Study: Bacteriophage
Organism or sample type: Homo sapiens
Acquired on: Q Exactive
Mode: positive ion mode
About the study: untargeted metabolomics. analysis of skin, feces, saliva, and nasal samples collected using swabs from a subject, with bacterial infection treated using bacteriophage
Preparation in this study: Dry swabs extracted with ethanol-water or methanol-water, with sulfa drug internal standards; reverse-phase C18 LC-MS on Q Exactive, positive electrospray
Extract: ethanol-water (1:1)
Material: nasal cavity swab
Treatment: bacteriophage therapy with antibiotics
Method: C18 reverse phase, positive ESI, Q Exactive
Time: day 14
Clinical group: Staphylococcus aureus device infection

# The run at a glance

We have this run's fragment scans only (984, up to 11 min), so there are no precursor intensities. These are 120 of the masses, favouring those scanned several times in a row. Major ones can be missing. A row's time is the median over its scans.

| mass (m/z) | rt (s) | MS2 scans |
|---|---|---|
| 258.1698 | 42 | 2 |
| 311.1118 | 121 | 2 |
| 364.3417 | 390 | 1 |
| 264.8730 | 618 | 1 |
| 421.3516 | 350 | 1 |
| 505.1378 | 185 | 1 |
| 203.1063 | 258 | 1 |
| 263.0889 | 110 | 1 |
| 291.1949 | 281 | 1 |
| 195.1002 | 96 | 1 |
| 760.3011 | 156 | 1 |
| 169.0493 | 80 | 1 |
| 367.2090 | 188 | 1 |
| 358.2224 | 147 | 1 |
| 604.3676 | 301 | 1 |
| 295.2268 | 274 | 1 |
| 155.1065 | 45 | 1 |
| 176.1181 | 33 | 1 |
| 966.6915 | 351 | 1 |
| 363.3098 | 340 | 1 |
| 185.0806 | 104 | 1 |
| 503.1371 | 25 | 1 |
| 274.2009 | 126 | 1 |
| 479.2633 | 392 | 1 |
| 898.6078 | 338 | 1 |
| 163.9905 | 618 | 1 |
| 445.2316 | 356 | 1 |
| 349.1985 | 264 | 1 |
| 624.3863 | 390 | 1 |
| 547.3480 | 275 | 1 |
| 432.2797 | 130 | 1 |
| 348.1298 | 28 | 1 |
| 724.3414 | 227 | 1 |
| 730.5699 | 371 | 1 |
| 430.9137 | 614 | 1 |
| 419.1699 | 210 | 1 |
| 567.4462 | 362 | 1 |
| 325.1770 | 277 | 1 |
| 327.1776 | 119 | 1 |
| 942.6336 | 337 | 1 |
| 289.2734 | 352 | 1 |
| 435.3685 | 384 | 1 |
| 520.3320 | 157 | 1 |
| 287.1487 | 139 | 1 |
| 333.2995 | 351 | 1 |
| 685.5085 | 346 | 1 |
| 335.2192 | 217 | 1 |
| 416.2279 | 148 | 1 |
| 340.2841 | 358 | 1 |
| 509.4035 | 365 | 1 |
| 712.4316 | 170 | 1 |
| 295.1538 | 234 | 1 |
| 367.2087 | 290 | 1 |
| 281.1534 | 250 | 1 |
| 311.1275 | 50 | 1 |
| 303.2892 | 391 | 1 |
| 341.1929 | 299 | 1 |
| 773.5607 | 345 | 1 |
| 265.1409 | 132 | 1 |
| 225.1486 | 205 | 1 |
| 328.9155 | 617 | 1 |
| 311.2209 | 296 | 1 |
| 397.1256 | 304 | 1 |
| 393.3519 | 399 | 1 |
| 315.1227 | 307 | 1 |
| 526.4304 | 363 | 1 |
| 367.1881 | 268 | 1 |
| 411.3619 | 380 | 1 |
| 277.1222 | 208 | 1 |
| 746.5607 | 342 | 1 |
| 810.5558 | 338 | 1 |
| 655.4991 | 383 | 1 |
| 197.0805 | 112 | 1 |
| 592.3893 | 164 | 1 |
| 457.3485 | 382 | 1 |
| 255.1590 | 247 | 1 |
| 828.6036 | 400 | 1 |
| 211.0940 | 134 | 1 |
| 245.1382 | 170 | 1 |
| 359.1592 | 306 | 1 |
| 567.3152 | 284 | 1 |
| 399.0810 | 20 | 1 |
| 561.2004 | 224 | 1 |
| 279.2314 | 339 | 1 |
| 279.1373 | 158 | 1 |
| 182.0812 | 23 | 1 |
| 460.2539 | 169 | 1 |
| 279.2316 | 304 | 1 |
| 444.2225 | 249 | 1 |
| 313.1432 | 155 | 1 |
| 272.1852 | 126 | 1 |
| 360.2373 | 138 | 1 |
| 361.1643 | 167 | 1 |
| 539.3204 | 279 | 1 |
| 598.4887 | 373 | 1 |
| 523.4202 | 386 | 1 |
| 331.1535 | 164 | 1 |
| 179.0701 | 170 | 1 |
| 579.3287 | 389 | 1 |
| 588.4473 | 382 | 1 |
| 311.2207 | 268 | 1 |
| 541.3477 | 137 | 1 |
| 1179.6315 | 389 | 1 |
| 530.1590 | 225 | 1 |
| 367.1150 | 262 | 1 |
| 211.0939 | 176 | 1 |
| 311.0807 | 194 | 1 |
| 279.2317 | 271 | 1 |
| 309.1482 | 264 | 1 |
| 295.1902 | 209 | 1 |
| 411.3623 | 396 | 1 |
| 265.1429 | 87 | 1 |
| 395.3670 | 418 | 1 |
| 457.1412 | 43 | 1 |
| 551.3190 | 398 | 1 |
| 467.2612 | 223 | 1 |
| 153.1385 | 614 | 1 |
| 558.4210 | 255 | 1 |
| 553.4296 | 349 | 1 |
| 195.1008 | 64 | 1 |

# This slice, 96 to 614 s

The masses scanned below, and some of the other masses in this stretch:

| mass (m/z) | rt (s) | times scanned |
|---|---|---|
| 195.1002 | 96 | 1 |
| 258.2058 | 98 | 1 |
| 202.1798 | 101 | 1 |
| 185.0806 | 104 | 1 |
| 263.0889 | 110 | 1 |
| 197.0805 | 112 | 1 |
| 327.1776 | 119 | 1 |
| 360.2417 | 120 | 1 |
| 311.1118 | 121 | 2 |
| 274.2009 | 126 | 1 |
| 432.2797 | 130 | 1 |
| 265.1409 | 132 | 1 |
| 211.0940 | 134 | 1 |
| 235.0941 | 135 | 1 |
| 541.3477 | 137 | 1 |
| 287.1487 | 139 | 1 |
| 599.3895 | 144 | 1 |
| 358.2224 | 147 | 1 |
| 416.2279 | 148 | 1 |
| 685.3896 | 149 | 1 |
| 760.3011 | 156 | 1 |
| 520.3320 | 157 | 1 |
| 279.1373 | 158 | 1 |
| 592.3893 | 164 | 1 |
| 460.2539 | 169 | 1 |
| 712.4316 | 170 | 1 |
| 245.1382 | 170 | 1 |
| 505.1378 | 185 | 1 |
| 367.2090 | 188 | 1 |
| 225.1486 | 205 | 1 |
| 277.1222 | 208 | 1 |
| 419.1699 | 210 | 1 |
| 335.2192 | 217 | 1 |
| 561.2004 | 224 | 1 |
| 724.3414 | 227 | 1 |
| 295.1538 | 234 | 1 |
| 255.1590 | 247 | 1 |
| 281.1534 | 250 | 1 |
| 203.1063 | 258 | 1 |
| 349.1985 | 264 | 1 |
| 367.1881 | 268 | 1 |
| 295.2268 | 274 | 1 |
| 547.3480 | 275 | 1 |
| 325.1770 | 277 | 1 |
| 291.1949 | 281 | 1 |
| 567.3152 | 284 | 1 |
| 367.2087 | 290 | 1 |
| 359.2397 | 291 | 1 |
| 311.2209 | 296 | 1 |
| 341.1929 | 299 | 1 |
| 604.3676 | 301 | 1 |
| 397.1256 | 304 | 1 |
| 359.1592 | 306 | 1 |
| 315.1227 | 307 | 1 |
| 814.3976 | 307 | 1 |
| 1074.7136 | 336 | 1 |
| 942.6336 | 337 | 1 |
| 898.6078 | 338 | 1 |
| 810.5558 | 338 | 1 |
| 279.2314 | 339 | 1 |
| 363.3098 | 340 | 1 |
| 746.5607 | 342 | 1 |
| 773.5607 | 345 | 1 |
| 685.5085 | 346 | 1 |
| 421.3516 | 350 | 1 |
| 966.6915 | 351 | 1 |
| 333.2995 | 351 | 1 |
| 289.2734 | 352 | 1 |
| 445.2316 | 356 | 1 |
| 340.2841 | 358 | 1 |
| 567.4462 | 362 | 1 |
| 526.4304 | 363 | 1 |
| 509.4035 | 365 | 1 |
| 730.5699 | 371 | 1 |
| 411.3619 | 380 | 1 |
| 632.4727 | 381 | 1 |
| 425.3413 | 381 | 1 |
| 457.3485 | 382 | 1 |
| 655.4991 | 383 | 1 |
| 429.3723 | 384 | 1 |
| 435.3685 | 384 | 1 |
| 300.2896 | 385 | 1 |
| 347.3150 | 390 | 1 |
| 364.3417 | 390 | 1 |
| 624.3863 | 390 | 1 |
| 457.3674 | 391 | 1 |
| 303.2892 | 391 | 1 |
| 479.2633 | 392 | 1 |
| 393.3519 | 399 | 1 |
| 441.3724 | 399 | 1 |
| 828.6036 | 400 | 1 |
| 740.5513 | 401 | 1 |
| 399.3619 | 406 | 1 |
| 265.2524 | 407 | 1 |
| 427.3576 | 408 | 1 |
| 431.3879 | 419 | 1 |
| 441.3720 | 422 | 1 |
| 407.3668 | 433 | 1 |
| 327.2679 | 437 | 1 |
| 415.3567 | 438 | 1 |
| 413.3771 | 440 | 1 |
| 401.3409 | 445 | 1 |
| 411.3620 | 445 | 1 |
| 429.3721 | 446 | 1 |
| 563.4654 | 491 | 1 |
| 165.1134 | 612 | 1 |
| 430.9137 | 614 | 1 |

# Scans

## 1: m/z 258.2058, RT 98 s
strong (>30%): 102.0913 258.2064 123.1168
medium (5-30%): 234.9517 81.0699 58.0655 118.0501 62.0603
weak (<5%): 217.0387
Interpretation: Likely formula C14H27NO3 ([M+H]+, ion C14H28NO3+). Confidence 0.76.
Possible structures for C14H27NO3 [M+H]+ (probability): CCC(=O)OC1CC(C)(C)N(CCO)C(C)(C)C1 (in silico), p=0.06 | CCOC(=O)C1CC(C)(C)N(CCO)C(C)(C)C1, p=0.06 | something else, p=0.88
Peaks: 58.0655 C3H8N+ | 62.0603 C2H8NO+ | 81.0699 C6H9+ | 102.0913 C5H12NO+ | 118.0501 C4H8NO3+ | 123.1168 C9H15+ | 258.2064 C14H28NO3+ precursor

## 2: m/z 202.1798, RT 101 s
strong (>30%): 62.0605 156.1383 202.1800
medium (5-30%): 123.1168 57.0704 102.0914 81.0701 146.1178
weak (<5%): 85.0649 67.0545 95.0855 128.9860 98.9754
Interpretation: [M+H]+ of C11H23NO2, probably 4-Hydroxy-1-(2-hydroxyethyl)-2,2,6,6-tetramethylpiperidine, CC1(C)CC(O)CC(C)(C)N1CCO. Confidence 0.83.
Possible structures for C11H23NO2 [M+H]+ (probability): 4-Hydroxy-1-(2-hydroxyethyl)-2,2,6,6-tetramethylpiperidine, CC1(C)CC(O)CC(C)(C)N1CCO, p=0.83 | something else, p=0.17
Peaks: 57.0704 C4H9+ | 62.0605 C2H8NO+ | 81.0701 C6H9+ | 102.0914 C5H12NO+ | 123.1168 C9H15+ | 146.1178 C7H16NO2+ loss of C4H8 | 156.1383 C9H18NO+ loss of C2H6O | 202.1800 C11H24NO2+ precursor

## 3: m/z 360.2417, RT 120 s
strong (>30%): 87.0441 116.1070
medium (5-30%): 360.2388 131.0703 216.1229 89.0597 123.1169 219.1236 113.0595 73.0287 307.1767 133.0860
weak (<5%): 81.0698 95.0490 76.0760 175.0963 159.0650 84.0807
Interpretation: Low-mass fragments fit 133.0860 C6H13O3+, 131.0703 C6H11O3+, 123.1169 C9H15+, 116.1070 C6H14NO+, 113.0595 C6H9O2+, 89.0597 C4H9O2+, 87.0441 C4H7O2+, 73.0287 C3H5O2+. No formula scored well. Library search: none.

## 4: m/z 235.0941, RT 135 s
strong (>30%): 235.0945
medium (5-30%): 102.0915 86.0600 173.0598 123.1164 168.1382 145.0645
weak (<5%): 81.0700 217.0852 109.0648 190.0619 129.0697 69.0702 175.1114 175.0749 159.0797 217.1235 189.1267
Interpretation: Best ion formula, uncertain: C11H16NaO4+. This ion alone may not settle the call.

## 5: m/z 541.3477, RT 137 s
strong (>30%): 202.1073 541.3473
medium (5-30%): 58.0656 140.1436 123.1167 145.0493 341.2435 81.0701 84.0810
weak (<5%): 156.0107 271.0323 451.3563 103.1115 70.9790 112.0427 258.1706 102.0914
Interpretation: Likely formula C28H48N2O8 ([M+H]+, ion C28H49N2O8+). Confidence 0.89.
Possible structures for C28H48N2O8 [M+H]+ (probability): CC1(C)CC(OC(=O)CCC(=O)OCCOC(=O)CCC(=O)OC2CC(C)(C)NC(C)(C)C2)CC(C)(C)N1 (in silico), p=0.16 | something else, p=0.84
Peaks: 58.0656 C3H8N+ | 81.0701 C6H9+ | 84.0810 C5H10N+ | 123.1167 C9H15+ | 140.1436 C9H18N+ | 145.0493 C6H9O4+ | 202.1073 C9H16NO4+ | 341.2435 C18H33N2O4+ | 541.3473 C28H49N2O8+ precursor

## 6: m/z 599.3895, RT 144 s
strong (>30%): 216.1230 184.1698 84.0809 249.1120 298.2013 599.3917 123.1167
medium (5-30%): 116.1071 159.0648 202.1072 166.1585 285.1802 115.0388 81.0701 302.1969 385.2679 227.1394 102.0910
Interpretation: Best ion formula, uncertain: C31H55N2O9+. Confidence 0.59.
Peaks: 81.0701 C6H9+ | 84.0809 C5H10N+ | 102.0910 C5H12NO+ | 115.0388 C5H7O3+ | 116.1071 C6H14NO+ | 123.1167 C9H15+ | 159.0648 C7H11O4+ | 166.1585 C11H20N+ | 184.1698 C11H22NO+ | 202.1072 C9H16NO4+ | 216.1230 C10H18NO4+ | 227.1394 C11H19N2O3+ | 249.1120 C14H17O4+ | 285.1802 C14H25N2O4+ | 298.2013 C16H28NO4+ | 302.1969 C15H28NO5+ | 599.3917 C31H55N2O9+ precursor

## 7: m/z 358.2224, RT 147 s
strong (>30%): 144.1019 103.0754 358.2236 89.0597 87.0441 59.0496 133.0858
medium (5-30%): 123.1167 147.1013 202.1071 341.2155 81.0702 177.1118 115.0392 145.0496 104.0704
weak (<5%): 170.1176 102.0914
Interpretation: Best ion formula, uncertain: C18H32NO6+. Confidence 0.53.
Peaks: 59.0496 C3H7O+ | 81.0702 C6H9+ | 87.0441 C4H7O2+ | 89.0597 C4H9O2+ | 103.0754 C5H11O2+ | 104.0704 C4H10NO2+ | 115.0392 C5H7O3+ | 123.1167 C9H15+ | 133.0858 C6H13O3+ | 144.1019 C7H14NO2+ | 145.0496 C6H9O4+ | 147.1013 C7H15O3+ | 177.1118 C8H17O4+ | 202.1071 C9H16NO4+ | 358.2236 C18H32NO6+ precursor

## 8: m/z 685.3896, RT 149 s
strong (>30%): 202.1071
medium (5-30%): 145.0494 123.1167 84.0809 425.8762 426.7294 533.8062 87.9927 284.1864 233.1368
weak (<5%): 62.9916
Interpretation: Best ion formula, uncertain: C34H57N2O12+. Confidence 0.67.
Possible structures for C34H56N2O12 [M+H]+ (probability): CC1(C)CC(OC(=O)CCC(=O)OC2CC(C)(C)N(CCOC(=O)CCC(=O)O)C(C)(C)C2)CC(C)(C)N1CCOC(=O)CCC(=O)O (in silico), p=0.19 | something else, p=0.81
Peaks: 84.0809 C5H10N+ | 123.1167 C9H15+ | 145.0494 C6H9O4+ | 202.1071 C9H16NO4+ | 284.1864 C15H26NO4+

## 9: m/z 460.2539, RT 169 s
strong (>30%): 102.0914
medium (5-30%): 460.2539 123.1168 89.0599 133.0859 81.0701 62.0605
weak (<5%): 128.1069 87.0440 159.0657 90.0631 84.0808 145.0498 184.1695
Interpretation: Ranked ion formulas (unconfirmed): C22H38NO9+, score 0.87. Under C22H38NO9+: fragments: 133.0859 C6H13O3+, 123.1168 C9H15+, 89.0599 C4H9O2+, 81.0701 C6H9+. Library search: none.

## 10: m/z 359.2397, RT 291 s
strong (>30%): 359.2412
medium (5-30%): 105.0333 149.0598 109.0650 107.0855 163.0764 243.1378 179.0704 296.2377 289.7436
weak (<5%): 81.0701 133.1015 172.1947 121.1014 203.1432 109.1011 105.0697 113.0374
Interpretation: Composition C17H36NaO6+; not identified further. This ion alone may not settle the call.

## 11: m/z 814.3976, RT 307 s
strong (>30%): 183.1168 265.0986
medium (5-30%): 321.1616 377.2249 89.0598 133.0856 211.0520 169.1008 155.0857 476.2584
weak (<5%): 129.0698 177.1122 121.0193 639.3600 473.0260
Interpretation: Low-mass fragments fit 169.1008 C13H13+, 155.0857 C12H11+, 133.0856 C6H13O3+, 89.0598 C4H9O2+. Commonly read as 89.0598 (polyethylene glycol unit), though other structures fit. No formula scored well. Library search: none.

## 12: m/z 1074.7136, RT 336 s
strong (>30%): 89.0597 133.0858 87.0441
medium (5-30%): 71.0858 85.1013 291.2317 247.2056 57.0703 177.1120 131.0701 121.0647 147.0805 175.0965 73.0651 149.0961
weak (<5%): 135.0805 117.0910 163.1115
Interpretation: Low-mass fragments fit 149.0961 C10H13O+, 133.0858 C6H13O3+, 131.0701 C6H11O3+, 121.0647 C8H9O+, 89.0597 C4H9O2+, 87.0441 C4H7O2+, 85.1013 C6H13+, 73.0651 C4H9O+, 71.0858 C5H11+, 57.0703 C4H9+. Commonly read as 133.0858 (polyethylene glycol unit), 89.0597 (polyethylene glycol unit), though other structures fit. No formula scored well. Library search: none.

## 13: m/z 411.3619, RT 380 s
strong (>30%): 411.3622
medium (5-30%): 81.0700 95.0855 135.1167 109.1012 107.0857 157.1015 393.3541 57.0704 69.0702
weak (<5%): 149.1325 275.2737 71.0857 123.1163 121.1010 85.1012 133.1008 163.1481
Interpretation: Composition C29H47O+; not identified further. Confidence 0.97. Class: Steroids and steroid derivatives.
Peaks: 57.0704 C4H9+ | 69.0702 C5H9+ | 71.0857 C5H11+ | 81.0700 C6H9+ | 85.1012 C6H13+ | 95.0855 C7H11+ | 107.0857 C8H11+ | 109.1012 C8H13+ | 121.1010 C9H13+ | 123.1163 C9H15+ | 133.1008 C10H13+ | 135.1167 C10H15+ | 149.1325 C11H17+ | 157.1015 C12H13+ | 163.1481 C12H19+ | 275.2737 C20H35+ | 411.3622 C29H47O+ precursor

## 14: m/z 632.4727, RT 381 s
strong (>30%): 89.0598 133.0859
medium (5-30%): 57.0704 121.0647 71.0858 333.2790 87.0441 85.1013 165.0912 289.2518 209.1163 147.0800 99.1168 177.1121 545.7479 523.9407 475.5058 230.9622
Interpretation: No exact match. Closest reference: Nonoxynol-9, CCCCCCCCCc1ccc(OCCOCCOCCOCCOCCOCCOCCOCCOCCO)cc1 ([M+NH4]+ 634.4525), shifted by -1.9793 (+CH2 -O). Ion C34H66NO9+, neutral C34H62O9. The formula is firmer than the structure.
Peaks: 57.0704 C4H9+ | 71.0858 C5H11+ | 85.1013 C6H13+ | 87.0441 C4H7O2+ | 121.0647 C8H9O+ | 147.0800 C10H11O+ | 165.0912 C10H13O2+ | 209.1163 C12H17O3+ | 289.2518 C20H33O+ | 333.2790 C22H37O2+

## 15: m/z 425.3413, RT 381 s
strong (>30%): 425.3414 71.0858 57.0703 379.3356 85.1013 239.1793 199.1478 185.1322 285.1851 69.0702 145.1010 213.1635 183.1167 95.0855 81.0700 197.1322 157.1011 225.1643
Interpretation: Composition C29H45O2+; not identified further. Confidence 0.93.
Peaks: 57.0703 C4H9+ | 69.0702 C5H9+ | 71.0858 C5H11+ | 81.0700 C6H9+ | 85.1013 C6H13+ | 95.0855 C7H11+ | 145.1010 C11H13+ | 157.1011 C12H13+ | 183.1167 C14H15+ | 185.1322 C14H17+ | 197.1322 C15H17+ | 199.1478 C15H19+ | 213.1635 C16H21+ | 225.1643 C17H21+ | 239.1793 C18H23+ | 285.1851 C19H25O2+ | 379.3356 C28H43+ loss of CH2O2 | 425.3414 C29H45O2+ precursor

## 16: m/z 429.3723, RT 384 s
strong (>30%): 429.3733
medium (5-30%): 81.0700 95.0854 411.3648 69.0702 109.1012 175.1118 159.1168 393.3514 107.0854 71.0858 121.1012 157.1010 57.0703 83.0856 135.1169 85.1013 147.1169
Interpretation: Tentatively CCC(CCC(C)C1CCC2C3C(=O)C=C4CC(O)CCC4(C)C3CCC12C)C(C)C or a related isomer (C29H48O2, [M+H]+). Confidence 0.51. Class: Steroids and steroid derivatives.
Possible structures for C29H48O2 [M+H]+ (probability): CCC(CCC(C)C1CCC2C3C(=O)C=C4CC(O)CCC4(C)C3CCC12C)C(C)C, p=0.28 | Stigmastane-3,6-dione, CCC(CCC(C)C1CCC2C3CC(=O)C4CC(=O)CCC4(C)C3CCC12C)C(C)C, p=0.08 | CCC(CCC(C)C1CCC2C3C(C=O)=C4CC(O)CCC4(C)C3CCC12C)C(C)C, p=0.04 | CCC(CCC(C)C1CCC2C3C(=O)C(=O)C4CCCCC4(C)C3CCC12C)C(C)C, p=0.03 | something else, p=0.57
Peaks: 57.0703 C4H9+ | 69.0702 C5H9+ | 71.0858 C5H11+ | 81.0700 C6H9+ | 83.0856 C6H11+ | 85.1013 C6H13+ | 95.0854 C7H11+ | 107.0854 C8H11+ | 109.1012 C8H13+ | 121.1012 C9H13+ | 135.1169 C10H15+ | 147.1169 C11H15+ | 157.1010 C12H13+ | 159.1168 C12H15+ | 175.1118 C12H15O+ | 393.3514 C29H45+ loss of 2 H2O | 429.3733 C29H49O2+ precursor

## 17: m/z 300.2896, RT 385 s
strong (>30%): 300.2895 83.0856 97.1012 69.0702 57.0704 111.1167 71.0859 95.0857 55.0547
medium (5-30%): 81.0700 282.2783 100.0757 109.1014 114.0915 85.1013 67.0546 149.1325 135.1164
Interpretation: Composition C18H38NO2+; not identified further. Confidence 1.00. Class: Fatty Acyls.
Peaks: 55.0547 C4H7+ | 57.0704 C4H9+ | 67.0546 C5H7+ | 69.0702 C5H9+ | 71.0859 C5H11+ | 81.0700 C6H9+ | 83.0856 C6H11+ | 85.1013 C6H13+ | 95.0857 C7H11+ | 97.1012 C7H13+ | 100.0757 C5H10NO+ | 109.1014 C8H13+ | 111.1167 C8H15+ | 114.0915 C6H12NO+ | 135.1164 C10H15+ | 149.1325 C11H17+ | 282.2783 C18H36NO+ loss of H2O | 300.2895 C18H38NO2+ precursor

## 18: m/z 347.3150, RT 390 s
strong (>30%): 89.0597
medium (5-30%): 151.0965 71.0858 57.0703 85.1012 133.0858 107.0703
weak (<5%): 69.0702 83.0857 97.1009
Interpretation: Composition C20H43O4+; not identified further. Confidence 1.00. Class: Organooxygen compounds.
Peaks: 57.0703 C4H9+ | 71.0858 C5H11+ | 85.1012 C6H13+ | 107.0703 C4H11O3+ | 151.0965 C6H15O4+

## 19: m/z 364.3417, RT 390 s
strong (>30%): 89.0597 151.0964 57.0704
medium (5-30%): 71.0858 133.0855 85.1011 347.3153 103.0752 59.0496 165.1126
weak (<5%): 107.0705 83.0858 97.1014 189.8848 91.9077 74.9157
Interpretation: Tentatively 2-[2-(2-tetradecoxyethoxy)ethoxy]ethanol, CCCCCCCCCCCCCCOCCOCCOCCO or a related isomer (C20H42O4, [M+NH4]+). Confidence 0.58. Class: Organooxygen compounds.
Peaks: 57.0704 C4H9+ | 59.0496 C3H7O+ | 71.0858 C5H11+ | 85.1011 C6H13+ | 103.0752 C5H11O2+ | 107.0705 C4H11O3+ | 151.0964 C6H15O4+ | 165.1126 C7H17O4+ | 347.3153 C20H43O4+ loss of NH3

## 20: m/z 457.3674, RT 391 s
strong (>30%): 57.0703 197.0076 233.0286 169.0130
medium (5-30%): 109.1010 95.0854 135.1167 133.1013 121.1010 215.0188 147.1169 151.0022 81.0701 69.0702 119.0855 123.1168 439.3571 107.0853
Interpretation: Likely formula C30H48O3 ([M+H]+, ion C30H49O3+). Confidence 0.91.
Peaks: 57.0703 C4H9+ | 69.0702 C5H9+ | 81.0701 C6H9+ | 95.0854 C7H11+ | 107.0853 C8H11+ | 109.1010 C8H13+ | 119.0855 C9H11+ | 121.1010 C9H13+ | 123.1168 C9H15+ | 133.1013 C10H13+ | 135.1167 C10H15+ | 147.1169 C11H15+ | 439.3571 C30H47O2+ loss of H2O

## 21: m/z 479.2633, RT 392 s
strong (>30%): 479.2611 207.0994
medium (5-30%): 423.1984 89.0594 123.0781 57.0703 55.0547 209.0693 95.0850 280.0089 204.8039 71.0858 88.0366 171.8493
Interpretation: Low-mass fragments fit 95.0850 C7H11+, 89.0594 C4H9O2+, 71.0858 C5H11+, 57.0703 C4H9+, 55.0547 C4H7+. Commonly read as 89.0594 (polyethylene glycol unit), though other structures fit. No formula scored well. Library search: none.

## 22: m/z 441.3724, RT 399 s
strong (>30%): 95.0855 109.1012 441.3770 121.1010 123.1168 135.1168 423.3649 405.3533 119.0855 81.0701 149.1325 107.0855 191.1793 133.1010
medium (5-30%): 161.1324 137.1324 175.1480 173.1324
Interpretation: [M+H]+, C30H48O2, CC(C)(O)C1CCC2(C)C1CCC1(C)C2CCC2C3(C)C(=O)C=CC(C)(C)C3CCC21C, 22-Hydoxy-2-hopen-1-one [level 2].
Peaks: 81.0701 C6H9+ | 95.0855 C7H11+ | 107.0855 C8H11+ | 109.1012 C8H13+ | 119.0855 C9H11+ | 121.1010 C9H13+ | 123.1168 C9H15+ | 133.1010 C10H13+ | 135.1168 C10H15+ | 137.1324 C10H17+ | 149.1325 C11H17+ | 161.1324 C12H17+ | 173.1324 C13H17+ | 175.1480 C13H19+ | 191.1793 C14H23+ | 441.3770 C30H49O2+ precursor

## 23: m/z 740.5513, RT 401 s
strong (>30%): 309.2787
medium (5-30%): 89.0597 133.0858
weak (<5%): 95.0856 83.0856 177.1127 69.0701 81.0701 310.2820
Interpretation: Likely formula C38H74O12 ([M+NH4]+, ion C38H78NO12+). Confidence 1.00. Class: Fatty Acyls.
Possible structures for C38H74O12 [M+NH4]+ (probability): CCCCCCCCC=CCCCCCCCC(=O)OCCOCCOCCOCCOCCOCCOCCOCCOCCOCCO (in silico), p=0.22 | something else, p=0.78
Peaks: 89.0597 C4H9O2+ | 133.0858 C6H13O3+ | 309.2787 C20H37O2+

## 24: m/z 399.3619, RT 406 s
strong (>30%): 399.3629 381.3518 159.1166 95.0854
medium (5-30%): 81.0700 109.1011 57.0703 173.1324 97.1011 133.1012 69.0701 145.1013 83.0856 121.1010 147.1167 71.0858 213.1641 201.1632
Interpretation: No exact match. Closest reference: 7alpha-Hydroxycholesterol, CC(C)CCCC(C)C1CCC2C3C(O)C=C4CC(O)CCC4(C)C3CCC12C ([M+H-H2O]+ 385.3465), shifted by +14.0157 (+CH2). Ion formula C28H47O+. Probably one more CH2 (methylated form or homolog); the site is not known.
Peaks: 57.0703 C4H9+ | 69.0701 C5H9+ | 71.0858 C5H11+ | 81.0700 C6H9+ | 83.0856 C6H11+ | 95.0854 C7H11+ | 97.1011 C7H13+ | 109.1011 C8H13+ | 121.1010 C9H13+ | 133.1012 C10H13+ | 145.1013 C11H13+ | 147.1167 C11H15+ | 159.1166 C12H15+ | 173.1324 C13H17+ | 201.1632 C15H21+ | 213.1641 C16H21+ | 381.3518 C28H45+ loss of H2O | 399.3629 C28H47O+ precursor

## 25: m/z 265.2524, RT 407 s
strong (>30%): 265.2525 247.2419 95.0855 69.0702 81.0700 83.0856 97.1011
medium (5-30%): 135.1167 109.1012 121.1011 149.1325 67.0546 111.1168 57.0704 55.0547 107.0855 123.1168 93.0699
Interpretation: Composition C18H33O+; not identified further. Confidence 1.00. Class: Fatty Acyls.
Peaks: 55.0547 C4H7+ | 57.0704 C4H9+ | 67.0546 C5H7+ | 69.0702 C5H9+ | 81.0700 C6H9+ | 83.0856 C6H11+ | 93.0699 C7H9+ | 95.0855 C7H11+ | 97.1011 C7H13+ | 107.0855 C8H11+ | 109.1012 C8H13+ | 111.1168 C8H15+ | 121.1011 C9H13+ | 123.1168 C9H15+ | 135.1167 C10H15+ | 149.1325 C11H17+ | 247.2419 C18H31+ loss of H2O | 265.2525 C18H33O+ precursor

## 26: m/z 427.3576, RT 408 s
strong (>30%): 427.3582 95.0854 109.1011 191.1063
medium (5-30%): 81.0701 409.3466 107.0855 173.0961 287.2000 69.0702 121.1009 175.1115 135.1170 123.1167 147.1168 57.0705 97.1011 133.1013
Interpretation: Composition C29H47O2+; not identified further. Confidence 0.98. Class: Steroids and steroid derivatives.
Peaks: 57.0705 C4H9+ | 69.0702 C5H9+ | 81.0701 C6H9+ | 95.0854 C7H11+ | 97.1011 C7H13+ | 107.0855 C8H11+ | 109.1011 C8H13+ | 121.1009 C9H13+ | 123.1167 C9H15+ | 133.1013 C10H13+ | 135.1170 C10H15+ | 147.1168 C11H15+ | 173.0961 C12H13O+ | 175.1115 C12H15O+ | 191.1063 C12H15O2+ | 287.2000 C19H27O2+ | 409.3466 C29H45O+ loss of H2O | 427.3582 C29H47O2+ precursor

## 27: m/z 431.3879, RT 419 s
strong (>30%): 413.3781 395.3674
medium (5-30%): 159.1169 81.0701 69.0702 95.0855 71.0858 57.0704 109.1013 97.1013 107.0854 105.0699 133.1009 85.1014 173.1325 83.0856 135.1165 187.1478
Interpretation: Likely formula C29H50O2 ([M+H]+, ion C29H51O2+). Confidence 0.95. Class: Steroids and steroid derivatives.
Possible structures for C29H50O2 [M+H]+ (probability): Stigmast-4-ene-3,6-diol, CCC(CCC(C)C1CCC2C3CC(O)C4=CC(O)CCC4(C)C3CCC12C)C(C)C, p=0.19 | CCC(CCC(C)C1CCC2C3CC4OC45CC(O)CCC5(C)C3CCC12C)C(C)C, p=0.04 | 24-Ethylcholest-14-ene-3,16-diol, CCC(CCC(C)C1C(O)C=C2C3CCC4CC(O)CCC4(C)C3CCC21C)C(C)C, p=0.04 | something else, p=0.73
Peaks: 57.0704 C4H9+ | 69.0702 C5H9+ | 71.0858 C5H11+ | 81.0701 C6H9+ | 83.0856 C6H11+ | 85.1014 C6H13+ | 95.0855 C7H11+ | 97.1013 C7H13+ | 105.0699 C8H9+ | 107.0854 C8H11+ | 109.1013 C8H13+ | 133.1009 C10H13+ | 135.1165 C10H15+ | 159.1169 C12H15+ | 173.1325 C13H17+ | 187.1478 C14H19+ | 395.3674 C29H47+ loss of 2 H2O | 413.3781 C29H49O+ loss of H2O

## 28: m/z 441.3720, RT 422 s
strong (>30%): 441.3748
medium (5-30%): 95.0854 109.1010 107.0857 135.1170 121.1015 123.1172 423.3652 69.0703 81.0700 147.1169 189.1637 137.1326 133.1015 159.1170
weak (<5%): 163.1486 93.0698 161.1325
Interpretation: Likely formula C30H48O2 ([M+H]+, ion C30H49O2+). Confidence 0.78. Class: Prenol lipids.
Possible structures (probability): Soyaspongenol C, CC1(C)C=CC2(C)CCC3(C)C(=CCC4C5(C)CCC(O)C(C)(CO)C5CCC43C)C2C1 as [M+H]+, p=0.28 | soyasapogenol B, CC1(C)CC(O)C2(C)CCC3(C)C(=CCC4C5(C)CCC(O)C(C)(CO)C5CCC43C)C2C1 as [M+H-H2O]+, p=0.08 | CC1C(=O)CCC2C1(C)CCC1C2(C)CCC2(C)C3CC(C)(CO)CCC3(CO)CCC12C as [M+H-H2O]+, p=0.03 | something else, p=0.61
Peaks: 69.0703 C5H9+ | 81.0700 C6H9+ | 93.0698 C7H9+ | 95.0854 C7H11+ | 107.0857 C8H11+ | 109.1010 C8H13+ | 121.1015 C9H13+ | 123.1172 C9H15+ | 133.1015 C10H13+ | 135.1170 C10H15+ | 137.1326 C10H17+ | 147.1169 C11H15+ | 159.1170 C12H15+ | 161.1325 C12H17+ | 163.1486 C12H19+ | 189.1637 C14H21+ | 441.3748 C30H49O2+ precursor

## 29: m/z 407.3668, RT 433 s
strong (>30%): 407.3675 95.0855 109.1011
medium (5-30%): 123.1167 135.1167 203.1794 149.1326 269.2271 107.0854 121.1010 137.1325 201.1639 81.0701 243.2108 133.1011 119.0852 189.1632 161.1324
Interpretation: Composition C30H47+; not identified further. Confidence 0.97.
Peaks: 81.0701 C6H9+ | 95.0855 C7H11+ | 107.0854 C8H11+ | 109.1011 C8H13+ | 119.0852 C9H11+ | 121.1010 C9H13+ | 123.1167 C9H15+ | 133.1011 C10H13+ | 135.1167 C10H15+ | 137.1325 C10H17+ | 149.1326 C11H17+ | 161.1324 C12H17+ | 189.1632 C14H21+ | 201.1639 C15H21+ | 203.1794 C15H23+ | 243.2108 C18H27+ | 269.2271 C20H29+ | 407.3675 C30H47+ precursor

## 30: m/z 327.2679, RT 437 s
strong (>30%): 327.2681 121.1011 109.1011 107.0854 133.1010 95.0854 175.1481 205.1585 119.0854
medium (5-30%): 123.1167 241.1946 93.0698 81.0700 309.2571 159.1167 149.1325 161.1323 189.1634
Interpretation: Composition C23H35O+; not identified further. Confidence 0.99.
Peaks: 81.0700 C6H9+ | 93.0698 C7H9+ | 95.0854 C7H11+ | 107.0854 C8H11+ | 109.1011 C8H13+ | 119.0854 C9H11+ | 121.1011 C9H13+ | 123.1167 C9H15+ | 133.1010 C10H13+ | 149.1325 C11H17+ | 159.1167 C12H15+ | 161.1323 C12H17+ | 175.1481 C13H19+ | 189.1634 C14H21+ | 205.1585 C14H21O+ | 241.1946 C18H25+ loss of C5H10O | 309.2571 C23H33+ loss of H2O | 327.2681 C23H35O+ precursor

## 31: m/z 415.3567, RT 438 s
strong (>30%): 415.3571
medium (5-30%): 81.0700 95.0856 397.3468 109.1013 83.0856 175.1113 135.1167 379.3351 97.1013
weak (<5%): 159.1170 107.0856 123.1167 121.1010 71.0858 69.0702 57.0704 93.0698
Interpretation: Likely formula C28H46O2 ([M+H]+, ion C28H47O2+). Confidence 0.84. Class: Steroids and steroid derivatives.
Possible structures for C28H46O2 [M+H]+ (probability): 7-Ketocampesterol, CC(C)C(C)CCC(C)C1CCC2C3C(=O)C=C4CC(O)CCC4(C)C3CCC12C, p=0.21 | CCC(CCCC1CCC2C3C(=O)C=C4CC(O)CCC4(C)C3CCC12C)C(C)C, p=0.12 | CC(C)C(C)CCC(C)C1CCC2C3C(C=O)=C4CC(O)CCC4(C)C3CCC12C, p=0.11 | 5a-Campestan-3,6-dion, CC(C)C(C)CCC(C)C1CCC2C3CC(=O)C4CC(=O)CCC4(C)C3CCC12C, p=0.04 | CC(C)C(C)CCC(C)C1CCC2C3C(=O)C(=O)C4CCCCC4(C)C3CCC12C, p=0.04 | something else, p=0.48
Peaks: 57.0704 C4H9+ | 69.0702 C5H9+ | 71.0858 C5H11+ | 81.0700 C6H9+ | 83.0856 C6H11+ | 93.0698 C7H9+ | 95.0856 C7H11+ | 97.1013 C7H13+ | 107.0856 C8H11+ | 109.1013 C8H13+ | 121.1010 C9H13+ | 123.1167 C9H15+ | 135.1167 C10H15+ | 159.1170 C12H15+ | 175.1113 C12H15O+ | 379.3351 C28H43+ loss of 2 H2O | 397.3468 C28H45O+ loss of H2O | 415.3571 C28H47O2+ precursor

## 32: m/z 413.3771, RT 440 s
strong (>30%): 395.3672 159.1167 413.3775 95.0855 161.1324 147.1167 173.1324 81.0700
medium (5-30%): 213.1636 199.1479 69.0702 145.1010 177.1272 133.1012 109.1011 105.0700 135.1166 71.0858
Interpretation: Level 3: related to the [M+H-H2O]+ ion of 7alpha-Hydroxycholesterol, CC(C)CCCC(C)C1CCC2C3C(O)C=C4CC(O)CCC4(C)C3CCC12C, with +C2H4 (+28.0313 Da). That gives C29H49O+.
Peaks: 69.0702 C5H9+ | 71.0858 C5H11+ | 81.0700 C6H9+ | 95.0855 C7H11+ | 105.0700 C8H9+ | 109.1011 C8H13+ | 133.1012 C10H13+ | 135.1166 C10H15+ | 145.1010 C11H13+ | 147.1167 C11H15+ | 159.1167 C12H15+ | 161.1324 C12H17+ | 173.1324 C13H17+ | 177.1272 C12H17O+ | 199.1479 C15H19+ | 213.1636 C16H21+ | 395.3672 C29H47+ loss of H2O | 413.3775 C29H49O+ precursor

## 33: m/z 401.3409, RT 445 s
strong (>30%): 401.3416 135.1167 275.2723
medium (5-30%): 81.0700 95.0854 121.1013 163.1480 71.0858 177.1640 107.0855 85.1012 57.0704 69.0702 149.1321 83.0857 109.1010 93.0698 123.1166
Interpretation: Composition C27H45O2+; not identified further. Confidence 1.00.
Peaks: 57.0704 C4H9+ | 69.0702 C5H9+ | 71.0858 C5H11+ | 81.0700 C6H9+ | 83.0857 C6H11+ | 85.1012 C6H13+ | 93.0698 C7H9+ | 95.0854 C7H11+ | 107.0855 C8H11+ | 109.1010 C8H13+ | 121.1013 C9H13+ | 123.1166 C9H15+ | 135.1167 C10H15+ | 149.1321 C11H17+ | 163.1480 C12H19+ | 177.1640 C13H21+ | 275.2723 C20H35+ | 401.3416 C27H45O2+ precursor

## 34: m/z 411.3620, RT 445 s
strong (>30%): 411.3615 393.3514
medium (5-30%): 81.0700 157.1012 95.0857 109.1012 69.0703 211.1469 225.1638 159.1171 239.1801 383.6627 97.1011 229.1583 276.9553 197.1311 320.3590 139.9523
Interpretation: Composition C29H47O+; not identified further. Confidence 0.98. Class: Steroids and steroid derivatives.
Possible structures (probability): CCC(CCC(C)C1CCC2C3=CC=C4CC(O)CCC4(C)C3=CCC21C)C(C)C as [M+H]+, p=0.10 | CCC(CCC(C)C1CCC2C3C(O)C=C4CC(O)CCC4(C)C3CC(O)C12C)C(C)C as [M+H-2H2O]+ (in silico), p=0.05 | something else, p=0.85
Peaks: 69.0703 C5H9+ | 81.0700 C6H9+ | 95.0857 C7H11+ | 97.1011 C7H13+ | 109.1012 C8H13+ | 157.1012 C12H13+ | 159.1171 C12H15+ | 225.1638 C17H21+ | 229.1583 C16H21O+ | 239.1801 C18H23+ | 393.3514 C29H45+ loss of H2O | 411.3615 C29H47O+ precursor

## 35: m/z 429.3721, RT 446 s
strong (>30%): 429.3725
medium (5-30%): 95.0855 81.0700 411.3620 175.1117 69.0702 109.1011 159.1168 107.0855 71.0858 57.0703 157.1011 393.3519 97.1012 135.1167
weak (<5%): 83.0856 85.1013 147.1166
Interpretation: Tentatively CCC(CCC(C)C1CCC2C3C(=O)C=C4CC(O)CCC4(C)C3CCC12C)C(C)C or a related isomer (C29H48O2, [M+H]+). Confidence 0.51. Class: Steroids and steroid derivatives.
Possible structures for C29H48O2 [M+H]+ (probability): CCC(CCC(C)C1CCC2C3C(=O)C=C4CC(O)CCC4(C)C3CCC12C)C(C)C, p=0.29 | Stigmastane-3,6-dione, CCC(CCC(C)C1CCC2C3CC(=O)C4CC(=O)CCC4(C)C3CCC12C)C(C)C, p=0.08 | CCC(CCC(C)C1CCC2C3C(C=O)=C4CC(O)CCC4(C)C3CCC12C)C(C)C, p=0.04 | CCC(CCC(C)C1CCC2C3C(=O)C(=O)C4CCCCC4(C)C3CCC12C)C(C)C, p=0.03 | something else, p=0.56
Peaks: 57.0703 C4H9+ | 69.0702 C5H9+ | 71.0858 C5H11+ | 81.0700 C6H9+ | 83.0856 C6H11+ | 85.1013 C6H13+ | 95.0855 C7H11+ | 97.1012 C7H13+ | 107.0855 C8H11+ | 109.1011 C8H13+ | 135.1167 C10H15+ | 147.1166 C11H15+ | 157.1011 C12H13+ | 159.1168 C12H15+ | 175.1117 C12H15O+ | 393.3519 C29H45+ loss of 2 H2O | 411.3620 C29H47O+ loss of H2O | 429.3725 C29H49O2+ precursor

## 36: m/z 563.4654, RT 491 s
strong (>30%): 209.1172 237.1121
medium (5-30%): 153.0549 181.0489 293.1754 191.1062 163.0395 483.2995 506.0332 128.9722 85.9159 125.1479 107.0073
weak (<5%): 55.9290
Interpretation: Likely formula C35H62O5 ([M+H]+, ion C35H63O5+). Confidence 0.95.
Peaks: 153.0549 C8H9O3+ | 163.0395 C9H7O3+ | 181.0489 C9H9O4+ | 191.1062 C12H15O2+ | 209.1172 C12H17O3+ | 237.1121 C13H17O4+ | 293.1754 C17H25O4+

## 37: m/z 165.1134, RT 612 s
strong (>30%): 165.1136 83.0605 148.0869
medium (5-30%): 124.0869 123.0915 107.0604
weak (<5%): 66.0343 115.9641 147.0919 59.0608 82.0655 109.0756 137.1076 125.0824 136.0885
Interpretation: Composition C8H13N4+; not identified further. Confidence 1.00.
Peaks: 66.0343 C4H4N+ loss of C4H9N3 | 83.0605 C4H7N2+ loss of C4H6N2 | 107.0604 C6H7N2+ loss of C2H6N2 | 123.0915 C7H11N2+ loss of CH2N2 | 124.0869 C6H10N3+ loss of C2H3N | 148.0869 C8H10N3+ loss of NH3 | 165.1136 C8H13N4+ precursor

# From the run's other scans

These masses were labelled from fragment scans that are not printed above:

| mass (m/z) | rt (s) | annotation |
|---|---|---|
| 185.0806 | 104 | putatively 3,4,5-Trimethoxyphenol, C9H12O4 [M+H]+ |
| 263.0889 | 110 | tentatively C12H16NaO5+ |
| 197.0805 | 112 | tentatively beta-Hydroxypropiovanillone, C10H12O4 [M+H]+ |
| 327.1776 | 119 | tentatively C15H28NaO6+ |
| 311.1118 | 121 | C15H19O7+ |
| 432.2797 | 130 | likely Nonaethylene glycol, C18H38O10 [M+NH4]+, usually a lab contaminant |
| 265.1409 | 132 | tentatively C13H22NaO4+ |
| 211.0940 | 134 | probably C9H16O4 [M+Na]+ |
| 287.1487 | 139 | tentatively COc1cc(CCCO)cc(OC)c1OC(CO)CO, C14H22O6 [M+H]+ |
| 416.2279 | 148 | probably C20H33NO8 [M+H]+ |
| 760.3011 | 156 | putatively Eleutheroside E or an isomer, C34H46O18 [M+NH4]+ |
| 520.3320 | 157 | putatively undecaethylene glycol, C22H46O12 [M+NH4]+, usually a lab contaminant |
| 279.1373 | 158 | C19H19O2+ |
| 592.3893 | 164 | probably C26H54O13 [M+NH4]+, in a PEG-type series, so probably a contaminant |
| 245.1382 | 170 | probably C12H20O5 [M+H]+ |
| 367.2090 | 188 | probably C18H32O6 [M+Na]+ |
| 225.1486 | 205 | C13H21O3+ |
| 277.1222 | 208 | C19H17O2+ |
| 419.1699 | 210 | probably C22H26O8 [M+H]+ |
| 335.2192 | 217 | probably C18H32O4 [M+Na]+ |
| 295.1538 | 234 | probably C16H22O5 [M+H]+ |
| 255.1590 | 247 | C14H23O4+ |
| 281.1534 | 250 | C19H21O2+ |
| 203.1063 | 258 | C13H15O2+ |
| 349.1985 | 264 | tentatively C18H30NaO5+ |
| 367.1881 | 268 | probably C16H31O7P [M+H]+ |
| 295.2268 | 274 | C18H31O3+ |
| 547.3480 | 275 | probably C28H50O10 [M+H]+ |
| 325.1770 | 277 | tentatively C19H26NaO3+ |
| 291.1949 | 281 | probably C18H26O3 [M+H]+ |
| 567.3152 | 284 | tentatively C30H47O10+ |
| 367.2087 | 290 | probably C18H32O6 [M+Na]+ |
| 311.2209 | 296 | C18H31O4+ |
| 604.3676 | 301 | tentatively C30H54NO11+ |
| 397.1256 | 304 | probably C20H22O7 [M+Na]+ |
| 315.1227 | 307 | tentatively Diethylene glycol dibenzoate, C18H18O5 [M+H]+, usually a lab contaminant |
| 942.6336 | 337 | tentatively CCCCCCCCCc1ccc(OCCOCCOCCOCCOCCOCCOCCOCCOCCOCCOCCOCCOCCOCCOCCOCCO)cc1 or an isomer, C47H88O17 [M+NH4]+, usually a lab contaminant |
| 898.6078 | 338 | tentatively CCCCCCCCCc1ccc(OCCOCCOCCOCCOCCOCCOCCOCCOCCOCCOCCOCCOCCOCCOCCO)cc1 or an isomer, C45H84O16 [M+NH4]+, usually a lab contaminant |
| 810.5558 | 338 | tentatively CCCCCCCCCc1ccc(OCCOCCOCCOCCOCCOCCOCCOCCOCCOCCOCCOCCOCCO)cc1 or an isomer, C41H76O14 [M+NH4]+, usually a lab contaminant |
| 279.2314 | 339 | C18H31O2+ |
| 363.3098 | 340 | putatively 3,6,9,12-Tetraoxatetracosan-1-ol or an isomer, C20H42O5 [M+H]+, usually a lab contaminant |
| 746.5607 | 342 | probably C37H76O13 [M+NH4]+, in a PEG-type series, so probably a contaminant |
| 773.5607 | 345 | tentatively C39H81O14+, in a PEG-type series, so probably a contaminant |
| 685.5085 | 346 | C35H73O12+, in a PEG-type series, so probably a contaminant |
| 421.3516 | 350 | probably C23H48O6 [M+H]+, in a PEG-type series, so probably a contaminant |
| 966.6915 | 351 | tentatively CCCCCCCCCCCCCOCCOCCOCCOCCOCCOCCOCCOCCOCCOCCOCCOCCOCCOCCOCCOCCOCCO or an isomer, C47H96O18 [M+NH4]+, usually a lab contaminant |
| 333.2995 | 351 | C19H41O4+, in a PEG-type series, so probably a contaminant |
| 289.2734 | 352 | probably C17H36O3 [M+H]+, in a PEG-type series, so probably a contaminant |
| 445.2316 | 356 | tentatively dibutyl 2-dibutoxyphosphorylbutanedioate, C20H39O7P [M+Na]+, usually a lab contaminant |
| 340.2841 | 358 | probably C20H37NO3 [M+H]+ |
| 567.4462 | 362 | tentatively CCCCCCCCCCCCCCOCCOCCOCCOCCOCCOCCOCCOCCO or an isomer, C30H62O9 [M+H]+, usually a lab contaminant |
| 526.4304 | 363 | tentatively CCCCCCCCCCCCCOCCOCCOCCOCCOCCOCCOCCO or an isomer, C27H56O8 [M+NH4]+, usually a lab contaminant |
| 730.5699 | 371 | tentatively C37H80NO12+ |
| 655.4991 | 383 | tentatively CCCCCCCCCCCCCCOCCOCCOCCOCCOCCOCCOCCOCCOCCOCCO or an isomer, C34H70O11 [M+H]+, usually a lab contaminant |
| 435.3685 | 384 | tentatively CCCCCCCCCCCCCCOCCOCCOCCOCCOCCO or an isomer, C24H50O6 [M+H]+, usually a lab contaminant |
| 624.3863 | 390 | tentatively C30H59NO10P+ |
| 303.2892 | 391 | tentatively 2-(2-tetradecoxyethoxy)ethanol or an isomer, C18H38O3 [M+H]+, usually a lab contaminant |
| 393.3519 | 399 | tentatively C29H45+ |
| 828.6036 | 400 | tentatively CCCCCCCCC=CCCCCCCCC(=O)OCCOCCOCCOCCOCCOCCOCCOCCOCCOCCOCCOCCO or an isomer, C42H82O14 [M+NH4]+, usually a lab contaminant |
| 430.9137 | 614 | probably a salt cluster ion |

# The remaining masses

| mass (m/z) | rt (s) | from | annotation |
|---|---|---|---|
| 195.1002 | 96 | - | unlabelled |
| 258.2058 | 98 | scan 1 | probably C14H27NO3 [M+H]+ |
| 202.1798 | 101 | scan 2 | likely 4-Hydroxy-1-(2-hydroxyethyl)-2,2,6,6-tetramethylpiperidine, C11H23NO2 [M+H]+, usually a lab contaminant |
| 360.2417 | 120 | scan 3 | unlabelled |
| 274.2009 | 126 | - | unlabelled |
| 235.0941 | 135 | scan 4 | tentatively C11H16NaO4+ |
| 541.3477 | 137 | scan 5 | probably C28H48N2O8 [M+H]+ |
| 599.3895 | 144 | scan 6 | tentatively C31H55N2O9+ |
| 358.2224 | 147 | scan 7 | tentatively C18H32NO6+ |
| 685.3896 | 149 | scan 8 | tentatively C34H57N2O12+ |
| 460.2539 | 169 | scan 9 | unlabelled |
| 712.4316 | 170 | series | likely an ethoxylated polymer, one of a series with steps of C2H4O |
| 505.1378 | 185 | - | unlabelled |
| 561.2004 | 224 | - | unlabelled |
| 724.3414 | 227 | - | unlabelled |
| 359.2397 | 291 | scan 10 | probably C17H36NaO6+ |
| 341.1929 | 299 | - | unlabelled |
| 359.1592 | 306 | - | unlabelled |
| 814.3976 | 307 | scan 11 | unlabelled |
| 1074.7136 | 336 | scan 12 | unlabelled |
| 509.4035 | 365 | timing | probably [M+H]+ of the molecule that gives 526.4304 (tentatively CCCCCCCCCCCCCOCCOCCOCCOCCOCCOCCOCCO or an isomer), usually a lab contaminant |
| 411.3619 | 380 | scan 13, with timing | probably [M+H-H2O]+ of the molecule that gives 429.3723 (C29H48O2) |
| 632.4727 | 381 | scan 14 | probably C34H62O9 [M+NH4]+ |
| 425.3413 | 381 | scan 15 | C29H45O2+ |
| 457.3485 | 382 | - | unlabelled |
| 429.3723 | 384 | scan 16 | tentatively CCC(CCC(C)C1CCC2C3C(=O)C=C4CC(O)CCC4(C)C3CCC12C)C(C)C or an isomer, C29H48O2 [M+H]+ |
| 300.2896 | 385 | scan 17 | C18H38NO2+ |
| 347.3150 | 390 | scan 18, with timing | probably [M+H]+ of the molecule that gives 364.3417 (tentatively 2-[2-(2-tetradecoxyethoxy)ethoxy]ethanol or an isomer), usually a lab contaminant |
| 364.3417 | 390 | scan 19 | tentatively 2-[2-(2-tetradecoxyethoxy)ethoxy]ethanol or an isomer, C20H42O4 [M+NH4]+, usually a lab contaminant |
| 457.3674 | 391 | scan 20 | probably C30H48O3 [M+H]+ |
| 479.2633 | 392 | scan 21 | unlabelled |
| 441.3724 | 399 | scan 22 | putatively 22-Hydoxy-2-hopen-1-one, C30H48O2 [M+H]+ |
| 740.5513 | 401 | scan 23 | probably C38H74O12 [M+NH4]+ |
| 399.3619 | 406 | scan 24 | C28H47O+ |
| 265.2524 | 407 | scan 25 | C18H33O+ |
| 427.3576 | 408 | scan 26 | C29H47O2+ |
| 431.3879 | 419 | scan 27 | probably C29H50O2 [M+H]+ |
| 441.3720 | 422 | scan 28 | probably C30H48O2 [M+H]+ |
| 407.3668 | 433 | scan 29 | C30H47+ |
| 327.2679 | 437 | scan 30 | C23H35O+ |
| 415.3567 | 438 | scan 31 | probably C28H46O2 [M+H]+ |
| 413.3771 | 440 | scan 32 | C29H49O+ |
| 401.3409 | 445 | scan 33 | C27H45O2+ |
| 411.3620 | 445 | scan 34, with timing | probably [M+H-H2O]+ of the molecule that gives 429.3721 (C29H48O2) |
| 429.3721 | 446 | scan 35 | tentatively CCC(CCC(C)C1CCC2C3C(=O)C=C4CC(O)CCC4(C)C3CCC12C)C(C)C or an isomer, C29H48O2 [M+H]+ |
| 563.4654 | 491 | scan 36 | probably C35H62O5 [M+H]+ |
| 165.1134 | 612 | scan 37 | C8H13N4+ |

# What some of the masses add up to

- At 363 s, 2 masses probably come from one molecule, tentatively CCCCCCCCCCCCCOCCOCCOCCOCCOCCOCCOCCO or an isomer (C27H56O8), usually a lab contaminant: 526.4304 [M+NH4]+ and 509.4035 [M+H]+.
- At 384 s, 2 masses probably come from one molecule, tentatively CCC(CCC(C)C1CCC2C3C(=O)C=C4CC(O)CCC4(C)C3CCC12C)C(C)C or an isomer (C29H48O2): 429.3723 [M+H]+ and 411.3619 [M+H-H2O]+.
- At 390 s, 2 masses probably come from one molecule, tentatively 2-[2-(2-tetradecoxyethoxy)ethoxy]ethanol or an isomer (C20H42O4), usually a lab contaminant: 364.3417 [M+NH4]+ and 347.3150 [M+H]+.
- At 446 s, 2 masses probably come from one molecule, tentatively CCC(CCC(C)C1CCC2C3C(=O)C=C4CC(O)CCC4(C)C3CCC12C)C(C)C or an isomer (C29H48O2): 429.3721 [M+H]+ and 411.3620 [M+H-H2O]+.